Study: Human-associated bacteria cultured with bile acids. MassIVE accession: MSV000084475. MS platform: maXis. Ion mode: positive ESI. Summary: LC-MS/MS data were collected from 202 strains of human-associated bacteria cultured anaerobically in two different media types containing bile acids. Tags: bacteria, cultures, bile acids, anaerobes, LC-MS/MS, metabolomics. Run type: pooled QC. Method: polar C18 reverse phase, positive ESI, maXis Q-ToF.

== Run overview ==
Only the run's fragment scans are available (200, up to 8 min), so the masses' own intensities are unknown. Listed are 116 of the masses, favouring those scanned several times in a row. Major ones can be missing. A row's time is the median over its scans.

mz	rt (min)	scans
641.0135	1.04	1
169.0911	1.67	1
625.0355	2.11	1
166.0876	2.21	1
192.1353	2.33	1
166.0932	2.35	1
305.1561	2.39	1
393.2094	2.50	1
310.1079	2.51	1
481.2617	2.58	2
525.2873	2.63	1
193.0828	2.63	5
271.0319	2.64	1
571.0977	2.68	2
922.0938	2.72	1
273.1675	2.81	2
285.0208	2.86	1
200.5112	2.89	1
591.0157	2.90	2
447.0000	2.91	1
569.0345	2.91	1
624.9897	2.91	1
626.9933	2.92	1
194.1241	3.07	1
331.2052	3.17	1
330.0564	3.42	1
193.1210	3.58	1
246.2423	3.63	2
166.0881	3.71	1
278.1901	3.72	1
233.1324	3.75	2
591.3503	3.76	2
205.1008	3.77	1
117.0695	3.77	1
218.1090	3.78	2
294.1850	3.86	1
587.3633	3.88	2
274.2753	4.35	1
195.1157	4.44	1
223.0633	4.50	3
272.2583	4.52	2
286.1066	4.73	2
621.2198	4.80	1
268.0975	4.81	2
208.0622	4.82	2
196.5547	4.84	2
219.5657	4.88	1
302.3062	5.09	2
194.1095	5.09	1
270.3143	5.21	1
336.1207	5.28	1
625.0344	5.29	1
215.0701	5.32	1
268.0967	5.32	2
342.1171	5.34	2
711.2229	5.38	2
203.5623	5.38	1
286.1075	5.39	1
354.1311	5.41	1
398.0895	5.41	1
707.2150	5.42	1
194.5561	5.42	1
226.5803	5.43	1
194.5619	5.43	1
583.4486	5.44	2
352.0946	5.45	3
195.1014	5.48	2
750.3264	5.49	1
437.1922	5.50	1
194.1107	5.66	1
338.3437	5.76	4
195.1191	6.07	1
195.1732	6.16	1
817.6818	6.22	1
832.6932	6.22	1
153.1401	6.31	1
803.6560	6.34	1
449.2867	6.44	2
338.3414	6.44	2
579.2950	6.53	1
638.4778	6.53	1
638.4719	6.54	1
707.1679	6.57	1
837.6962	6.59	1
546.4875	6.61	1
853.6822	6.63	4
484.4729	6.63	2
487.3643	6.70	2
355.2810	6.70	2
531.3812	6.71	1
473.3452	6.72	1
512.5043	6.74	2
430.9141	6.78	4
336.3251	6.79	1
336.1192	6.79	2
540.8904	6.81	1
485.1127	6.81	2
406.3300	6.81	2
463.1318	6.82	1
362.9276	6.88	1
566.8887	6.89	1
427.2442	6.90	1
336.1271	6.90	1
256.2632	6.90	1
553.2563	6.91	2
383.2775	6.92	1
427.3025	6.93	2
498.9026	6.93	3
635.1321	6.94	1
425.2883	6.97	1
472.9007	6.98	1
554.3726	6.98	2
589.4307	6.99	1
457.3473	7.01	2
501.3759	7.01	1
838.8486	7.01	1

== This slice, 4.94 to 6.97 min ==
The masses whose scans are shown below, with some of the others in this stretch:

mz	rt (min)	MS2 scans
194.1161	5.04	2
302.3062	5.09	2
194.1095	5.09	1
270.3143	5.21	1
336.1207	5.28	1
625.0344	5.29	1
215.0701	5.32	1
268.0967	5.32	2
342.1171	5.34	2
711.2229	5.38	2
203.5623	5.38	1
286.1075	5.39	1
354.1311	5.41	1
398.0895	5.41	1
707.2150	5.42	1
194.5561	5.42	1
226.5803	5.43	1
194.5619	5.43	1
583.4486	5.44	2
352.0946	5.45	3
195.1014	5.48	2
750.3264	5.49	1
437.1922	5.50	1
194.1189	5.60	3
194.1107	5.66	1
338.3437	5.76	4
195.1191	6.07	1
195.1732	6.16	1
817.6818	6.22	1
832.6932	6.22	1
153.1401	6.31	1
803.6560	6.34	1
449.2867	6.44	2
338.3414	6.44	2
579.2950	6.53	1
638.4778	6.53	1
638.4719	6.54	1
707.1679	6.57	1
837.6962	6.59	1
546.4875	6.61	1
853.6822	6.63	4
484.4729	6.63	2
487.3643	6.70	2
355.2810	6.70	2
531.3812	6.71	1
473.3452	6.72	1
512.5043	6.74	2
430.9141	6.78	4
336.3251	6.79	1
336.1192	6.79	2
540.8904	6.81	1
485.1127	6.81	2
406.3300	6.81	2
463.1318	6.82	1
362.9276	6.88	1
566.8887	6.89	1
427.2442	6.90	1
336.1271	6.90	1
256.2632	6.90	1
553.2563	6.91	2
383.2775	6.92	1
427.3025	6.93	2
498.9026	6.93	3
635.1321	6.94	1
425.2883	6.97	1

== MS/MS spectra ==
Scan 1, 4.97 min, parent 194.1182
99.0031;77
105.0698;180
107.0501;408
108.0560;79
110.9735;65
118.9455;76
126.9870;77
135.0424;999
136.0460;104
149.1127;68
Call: Ion formula C11H16NO2+; adduct and structure open. This scan alone may not settle the call. Some main peaks are unassigned, so the spectrum may be mixed.

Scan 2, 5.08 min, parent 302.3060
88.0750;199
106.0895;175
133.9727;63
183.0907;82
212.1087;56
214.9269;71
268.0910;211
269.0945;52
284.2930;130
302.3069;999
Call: Ion formula probably C18H40NO2+.

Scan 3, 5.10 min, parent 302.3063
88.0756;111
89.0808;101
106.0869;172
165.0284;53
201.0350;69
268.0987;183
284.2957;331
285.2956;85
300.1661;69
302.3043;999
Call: Ion formula C18H40NO2+; adduct and structure open. This scan alone may not settle the call.
Peak assignments: 302.3043 C18H40NO2+ precursor | 284.2957 C18H38NO+

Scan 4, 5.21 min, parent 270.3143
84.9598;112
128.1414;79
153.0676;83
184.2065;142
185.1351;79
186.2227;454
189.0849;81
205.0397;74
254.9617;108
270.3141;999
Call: Ion formula C18H40N+; adduct and structure open. This scan alone may not settle the call.

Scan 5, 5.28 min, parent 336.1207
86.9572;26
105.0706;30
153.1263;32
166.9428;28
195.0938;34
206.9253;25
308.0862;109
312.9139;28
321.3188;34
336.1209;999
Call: Ion formula probably C18H19NNaO4+. This scan alone may not settle the call.

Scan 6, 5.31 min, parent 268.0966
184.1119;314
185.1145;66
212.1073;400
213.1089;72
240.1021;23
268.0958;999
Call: Tentative formulas, best first: C16H14NO3+, score 0.87. The first would be C16H13NO3 as [M+H]+. Assuming C16H14NO3+: fragment formulas: 240.1021 C15H14NO2+, 212.1073 C14H14NO+, 184.1119 C13H14N+.

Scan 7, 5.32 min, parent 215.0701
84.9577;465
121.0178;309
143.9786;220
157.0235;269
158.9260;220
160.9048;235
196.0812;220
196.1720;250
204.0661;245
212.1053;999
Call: Unassigned.

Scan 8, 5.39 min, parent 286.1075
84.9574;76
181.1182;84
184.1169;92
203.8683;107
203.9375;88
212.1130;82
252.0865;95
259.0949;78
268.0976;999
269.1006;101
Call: [M+H]+ of C16H15NO4; best candidate, uncertain: Coumarin 343, O=C(O)c1cc2cc3c4c(c2oc1=O)CCCN4CCC3. Likely class: Coumarins and derivatives.
Candidates for C16H15NO4 [M+H]+, with the chance of each: Coumarin 343, O=C(O)c1cc2cc3c4c(c2oc1=O)CCCN4CCC3, p=55% | other, p=45%
Peak assignments: 268.0976 C16H14NO3+ | 259.0949 C15H15O4+

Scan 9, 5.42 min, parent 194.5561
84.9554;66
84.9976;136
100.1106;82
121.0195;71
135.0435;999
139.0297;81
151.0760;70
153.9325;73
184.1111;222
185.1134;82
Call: No annotation.

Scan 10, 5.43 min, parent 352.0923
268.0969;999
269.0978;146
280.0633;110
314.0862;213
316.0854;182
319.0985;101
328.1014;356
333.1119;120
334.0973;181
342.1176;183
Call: Ion formula probably C18H19KNO4+. This scan alone may not settle the call. Some main peaks are unassigned, so the spectrum may be mixed.

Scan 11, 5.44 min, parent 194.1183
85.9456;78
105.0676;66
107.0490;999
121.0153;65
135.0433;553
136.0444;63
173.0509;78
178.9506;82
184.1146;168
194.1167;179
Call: Ion formula C11H16NO2+; adduct and structure open. This scan alone may not settle the call.
Candidates for C11H16NO2 [M]+, with the chance of each: (4-carboxyphenyl)methyl-trimethylazanium, C[N+](C)(C)Cc1ccc(C(=O)O)cc1, p=24% | other, p=76%
Peak assignments: 194.1167 C11H16NO2+ precursor | 135.0433 C8H7O2+ | 107.0490 C7H7O+

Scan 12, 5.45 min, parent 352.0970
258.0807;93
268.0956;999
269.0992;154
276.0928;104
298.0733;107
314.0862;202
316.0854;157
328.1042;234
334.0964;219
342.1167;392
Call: Likely Coumarin 314, CCOC(=O)c1cc2cc3c4c(c2oc1=O)CCCN4CCC3 (C18H19NO4, [M+K]+). Some main peaks are unassigned, so the spectrum may be mixed.

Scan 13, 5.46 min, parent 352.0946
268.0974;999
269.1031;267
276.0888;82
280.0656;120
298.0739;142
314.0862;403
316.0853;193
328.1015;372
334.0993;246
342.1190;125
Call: Likely Coumarin 314, CCOC(=O)c1cc2cc3c4c(c2oc1=O)CCCN4CCC3 (C18H19NO4, [M+K]+). Some main peaks are unassigned, so the spectrum may be mixed.

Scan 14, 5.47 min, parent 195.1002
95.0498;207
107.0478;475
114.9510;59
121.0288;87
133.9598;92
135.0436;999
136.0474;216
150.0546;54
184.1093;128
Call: Ion formula probably C9H16NaO3+. This scan alone may not settle the call. Some main peaks are unassigned, so the spectrum may be mixed.

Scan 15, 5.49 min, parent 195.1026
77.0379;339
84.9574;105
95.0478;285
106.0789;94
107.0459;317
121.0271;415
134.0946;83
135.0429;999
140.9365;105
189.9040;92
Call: Ion formula C11H15O3+; adduct and structure open. This scan alone may not settle the call.

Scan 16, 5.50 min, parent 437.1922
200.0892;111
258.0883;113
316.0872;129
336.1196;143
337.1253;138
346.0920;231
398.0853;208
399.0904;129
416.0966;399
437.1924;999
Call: Ion formula probably C24H30NaO6+. This scan alone may not settle the call. Some main peaks are unassigned, so the spectrum may be mixed.

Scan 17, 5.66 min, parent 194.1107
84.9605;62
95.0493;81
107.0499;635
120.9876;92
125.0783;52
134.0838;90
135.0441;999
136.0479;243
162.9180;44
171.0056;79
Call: Unassigned.

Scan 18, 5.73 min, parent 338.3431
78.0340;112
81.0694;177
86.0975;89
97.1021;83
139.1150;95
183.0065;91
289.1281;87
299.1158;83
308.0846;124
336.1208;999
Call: Ion formula probably C22H44NO+. This scan alone may not settle the call. Some main peaks are unassigned, so the spectrum may be mixed.

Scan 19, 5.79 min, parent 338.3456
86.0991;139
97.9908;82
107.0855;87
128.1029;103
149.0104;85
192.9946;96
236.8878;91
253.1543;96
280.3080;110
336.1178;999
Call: Small ions: 107.0855 C8H11+.

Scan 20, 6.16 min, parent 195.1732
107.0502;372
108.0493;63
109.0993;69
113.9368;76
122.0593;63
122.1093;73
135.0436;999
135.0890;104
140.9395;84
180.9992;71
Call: Ion formula C13H23O+; adduct and structure open. This scan alone may not settle the call. Some main peaks are unassigned, so the spectrum may be mixed.

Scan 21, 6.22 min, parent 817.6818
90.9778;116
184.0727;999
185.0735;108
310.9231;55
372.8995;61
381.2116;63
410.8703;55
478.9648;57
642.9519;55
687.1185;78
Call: Tentatively the lipid PC O-38:2 (C46H90NO7P, [M+NH4]+).
Peak assignments: 184.0727 C5H15NO4P+

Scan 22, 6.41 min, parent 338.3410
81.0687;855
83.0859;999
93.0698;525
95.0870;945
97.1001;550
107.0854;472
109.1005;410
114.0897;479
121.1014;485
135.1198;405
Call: Likely formula C22H43NO ([M+H]+, ion C22H44NO+). Likely class: Fatty Acyls.
Peak assignments: 121.1014 C9H13+ | 109.1005 C8H13+ | 107.0854 C8H11+ | 93.0698 C7H9+ | 83.0859 C6H11+

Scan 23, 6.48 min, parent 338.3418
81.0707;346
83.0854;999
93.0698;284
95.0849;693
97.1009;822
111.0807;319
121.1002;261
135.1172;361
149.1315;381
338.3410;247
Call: Likely formula C22H43NO ([M+H]+, ion C22H44NO+). Likely class: Fatty Acyls.
Peak assignments: 338.3410 C22H44NO+ precursor | 149.1315 C11H17+ | 135.1172 C10H15+ | 121.1002 C9H13+ | 111.0807 C7H11O+ | 97.1009 C7H13+ | 95.0849 C7H11+ | 93.0698 C7H9+ | 83.0854 C6H11+ | 81.0707 C6H9+

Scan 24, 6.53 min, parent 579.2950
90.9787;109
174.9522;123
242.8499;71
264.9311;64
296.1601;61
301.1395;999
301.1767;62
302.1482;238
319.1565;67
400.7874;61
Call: Ion formula probably C32H44NaO8+. This scan alone may not settle the call.
Peak assignments: 302.1482 C16H23NaO4+• | 301.1767 C17H26NaO3+ | 301.1395 C16H22NaO4+ | 90.9787 C3NaO2+

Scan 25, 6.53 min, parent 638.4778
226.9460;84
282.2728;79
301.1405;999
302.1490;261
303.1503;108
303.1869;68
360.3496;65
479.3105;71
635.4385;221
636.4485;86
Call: Ion formula probably C33H69NO8P+. This scan alone may not settle the call.
Peak assignments: 479.3105 C24H48O7P+ | 301.1405 C11H26O7P+

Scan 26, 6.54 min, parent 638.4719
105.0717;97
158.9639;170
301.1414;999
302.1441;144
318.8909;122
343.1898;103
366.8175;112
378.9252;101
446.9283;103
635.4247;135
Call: Ion formula probably C33H69NO8P+. This scan alone may not settle the call.
Peak assignments: 301.1414 C11H26O7P+

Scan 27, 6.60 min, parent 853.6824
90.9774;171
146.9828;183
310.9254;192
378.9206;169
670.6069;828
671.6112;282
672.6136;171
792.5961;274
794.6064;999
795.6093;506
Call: Likely the lipid SM 42:1;O3 (C47H95N2O7P, [M+Na]+). This scan alone may not settle the call.
Peak assignments: 794.6064 C44H86NNaO7P+

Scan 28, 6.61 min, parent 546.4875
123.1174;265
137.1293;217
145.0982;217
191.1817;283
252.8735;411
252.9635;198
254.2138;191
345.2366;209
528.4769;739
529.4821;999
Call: Mass differences fit H2O to 528.4769. Small ions: 123.1174 C9H15+.

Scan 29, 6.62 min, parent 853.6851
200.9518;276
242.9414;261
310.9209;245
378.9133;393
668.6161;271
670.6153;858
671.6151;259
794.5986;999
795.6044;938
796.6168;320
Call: Ion formula probably C49H94N2O7P+. This scan alone may not settle the call.

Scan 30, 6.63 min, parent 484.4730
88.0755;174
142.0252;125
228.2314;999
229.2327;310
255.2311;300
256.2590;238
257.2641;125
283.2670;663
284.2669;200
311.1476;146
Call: Ion formula probably C30H62NO3+. Some main peaks are unassigned, so the spectrum may be mixed.

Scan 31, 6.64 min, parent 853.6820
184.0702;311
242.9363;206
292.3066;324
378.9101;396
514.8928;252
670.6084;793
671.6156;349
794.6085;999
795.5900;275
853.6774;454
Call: Ion formula probably C47H95N2NaO7P+. This scan alone may not settle the call.

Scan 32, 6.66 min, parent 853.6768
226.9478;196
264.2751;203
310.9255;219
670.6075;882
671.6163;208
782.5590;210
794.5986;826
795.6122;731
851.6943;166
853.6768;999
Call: Likely the lipid SM 42:1;O3 (C47H95N2O7P, [M+Na]+).

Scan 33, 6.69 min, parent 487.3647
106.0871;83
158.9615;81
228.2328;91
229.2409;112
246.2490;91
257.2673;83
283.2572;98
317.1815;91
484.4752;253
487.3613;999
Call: Small ions: 106.0871 C4H12NO2+.

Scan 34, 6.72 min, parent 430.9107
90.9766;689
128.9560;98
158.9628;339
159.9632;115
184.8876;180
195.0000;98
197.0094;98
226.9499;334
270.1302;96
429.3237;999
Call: Reads as salt cluster ion.

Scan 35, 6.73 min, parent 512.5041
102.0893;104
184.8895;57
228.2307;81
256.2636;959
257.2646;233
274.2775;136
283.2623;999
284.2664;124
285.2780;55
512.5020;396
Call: Ion formula C32H66NO3+; adduct and structure open. This scan alone may not settle the call.
Peak assignments: 512.5020 C32H66NO3+ precursor | 285.2780 C18H37O2+ | 283.2623 C18H35O2+ | 256.2636 C16H34NO+

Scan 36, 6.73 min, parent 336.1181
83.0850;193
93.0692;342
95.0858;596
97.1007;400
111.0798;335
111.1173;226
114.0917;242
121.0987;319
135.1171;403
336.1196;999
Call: Tentative formulas, best first: C11H24NNaO7P+, score 0.10. Small ions: 135.1171 C10H15+, 114.0917 C6H12NO+, 111.1173 C8H15+, 97.1007 C7H13+, 95.0858 C7H11+, 93.0692 C7H9+, 83.0850 C6H11+.

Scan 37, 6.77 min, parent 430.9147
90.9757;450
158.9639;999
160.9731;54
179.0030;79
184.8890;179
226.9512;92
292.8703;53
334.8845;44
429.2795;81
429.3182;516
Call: Reads as salt cluster ion.

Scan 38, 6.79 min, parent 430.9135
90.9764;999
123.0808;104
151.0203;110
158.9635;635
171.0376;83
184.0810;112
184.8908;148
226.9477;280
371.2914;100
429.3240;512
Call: Reads as salt cluster ion.

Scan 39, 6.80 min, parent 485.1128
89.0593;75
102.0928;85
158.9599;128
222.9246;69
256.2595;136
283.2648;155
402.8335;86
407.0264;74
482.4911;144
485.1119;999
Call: Ion formula probably C23H21F3N2NaO3S+. This ion alone may not settle the call.

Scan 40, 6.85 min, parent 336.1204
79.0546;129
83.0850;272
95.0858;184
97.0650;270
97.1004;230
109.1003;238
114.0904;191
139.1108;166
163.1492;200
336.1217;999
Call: Ion formula probably C18H19NNaO4+.
Peak assignments: 336.1217 C18H19NNaO4+ precursor | 139.1108 C9H15O+ | 114.0904 C6H12NO+ | 109.1003 C8H13+ | 97.1004 C7H13+ | 97.0650 C6H9O+ | 95.0858 C7H11+ | 83.0850 C6H11+ | 79.0546 C6H7+

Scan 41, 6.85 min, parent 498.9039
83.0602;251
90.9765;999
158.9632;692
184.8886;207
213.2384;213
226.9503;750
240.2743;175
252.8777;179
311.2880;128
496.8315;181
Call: Reads as salt cluster ion.

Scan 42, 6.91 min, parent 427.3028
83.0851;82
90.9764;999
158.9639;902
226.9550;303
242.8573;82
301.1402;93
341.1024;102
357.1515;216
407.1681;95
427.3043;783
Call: Small ions: 83.0851 C6H11+.

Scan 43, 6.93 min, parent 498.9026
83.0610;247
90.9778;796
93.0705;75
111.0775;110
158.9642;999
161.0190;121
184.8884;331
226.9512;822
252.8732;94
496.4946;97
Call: Reads as salt cluster ion.

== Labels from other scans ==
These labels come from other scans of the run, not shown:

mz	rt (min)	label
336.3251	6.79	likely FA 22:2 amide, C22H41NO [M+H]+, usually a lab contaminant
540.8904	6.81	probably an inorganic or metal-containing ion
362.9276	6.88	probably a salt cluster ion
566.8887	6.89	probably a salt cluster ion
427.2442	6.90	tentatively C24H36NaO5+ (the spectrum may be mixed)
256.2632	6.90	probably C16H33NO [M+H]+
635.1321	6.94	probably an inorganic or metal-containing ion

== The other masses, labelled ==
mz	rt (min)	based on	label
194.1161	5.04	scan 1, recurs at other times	probably C11H16NO2+ (the spectrum may be mixed) (perhaps background, or a peak's tail)
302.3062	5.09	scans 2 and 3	tentatively C18H40NO2+
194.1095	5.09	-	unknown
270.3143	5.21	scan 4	probably C18H40N+
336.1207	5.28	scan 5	tentatively C18H19NNaO4+
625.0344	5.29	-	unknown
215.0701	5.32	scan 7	unknown
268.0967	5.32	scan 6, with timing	probably [M+H-H2O]+ of the molecule that gives 286.1075 (tentatively Coumarin 343), usually a lab contaminant
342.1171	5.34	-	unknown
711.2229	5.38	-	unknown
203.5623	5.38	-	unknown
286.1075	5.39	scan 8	tentatively Coumarin 343, C16H15NO4 [M+H]+, usually a lab contaminant
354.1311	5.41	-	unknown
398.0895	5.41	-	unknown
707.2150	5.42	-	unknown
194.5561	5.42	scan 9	unknown
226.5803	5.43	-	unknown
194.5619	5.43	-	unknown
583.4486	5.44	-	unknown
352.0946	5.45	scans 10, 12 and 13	likely Coumarin 314, C18H19NO4 [M+K]+ (the spectrum may be mixed), usually a lab contaminant
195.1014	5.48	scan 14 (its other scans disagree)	tentatively C9H16NaO3+ (the spectrum may be mixed)
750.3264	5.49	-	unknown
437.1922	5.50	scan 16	tentatively C24H30NaO6+ (the spectrum may be mixed)
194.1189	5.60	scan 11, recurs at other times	probably C11H16NO2+ (perhaps background, or a peak's tail)
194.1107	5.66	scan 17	unknown
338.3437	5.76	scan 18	tentatively C22H44NO+ (the spectrum may be mixed)
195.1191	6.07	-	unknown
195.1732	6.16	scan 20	probably C13H23O+ (the spectrum may be mixed)
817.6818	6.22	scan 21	tentatively PC O-38:2, C46H90NO7P [M+NH4]+
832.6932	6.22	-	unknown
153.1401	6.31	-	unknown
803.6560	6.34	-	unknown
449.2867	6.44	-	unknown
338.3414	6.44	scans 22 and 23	probably C22H43NO [M+H]+
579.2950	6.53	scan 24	tentatively C32H44NaO8+
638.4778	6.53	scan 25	tentatively C33H69NO8P+
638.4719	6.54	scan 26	tentatively C33H69NO8P+
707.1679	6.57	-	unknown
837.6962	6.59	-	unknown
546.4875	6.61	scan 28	unknown
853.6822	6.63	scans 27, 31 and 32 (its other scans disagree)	likely SM 42:1;O3, C47H95N2O7P [M+Na]+
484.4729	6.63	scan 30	tentatively C30H62NO3+ (the spectrum may be mixed)
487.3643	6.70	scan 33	unknown
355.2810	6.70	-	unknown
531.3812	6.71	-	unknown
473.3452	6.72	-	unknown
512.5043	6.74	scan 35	probably C32H66NO3+
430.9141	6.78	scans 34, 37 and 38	probably a salt cluster ion
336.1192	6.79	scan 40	tentatively C18H19NNaO4+
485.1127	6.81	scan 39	tentatively C23H21F3N2NaO3S+
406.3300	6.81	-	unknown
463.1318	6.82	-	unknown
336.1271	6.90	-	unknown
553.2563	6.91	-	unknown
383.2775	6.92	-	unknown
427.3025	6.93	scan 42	unknown
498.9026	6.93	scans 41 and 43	probably a salt cluster ion
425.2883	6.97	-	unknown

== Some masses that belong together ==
- At 5.39 min, 2 masses probably come from one molecule, tentatively Coumarin 343 (C16H15NO4), usually a lab contaminant: 286.1075 [M+H]+ and 268.0967 [M+H-H2O]+.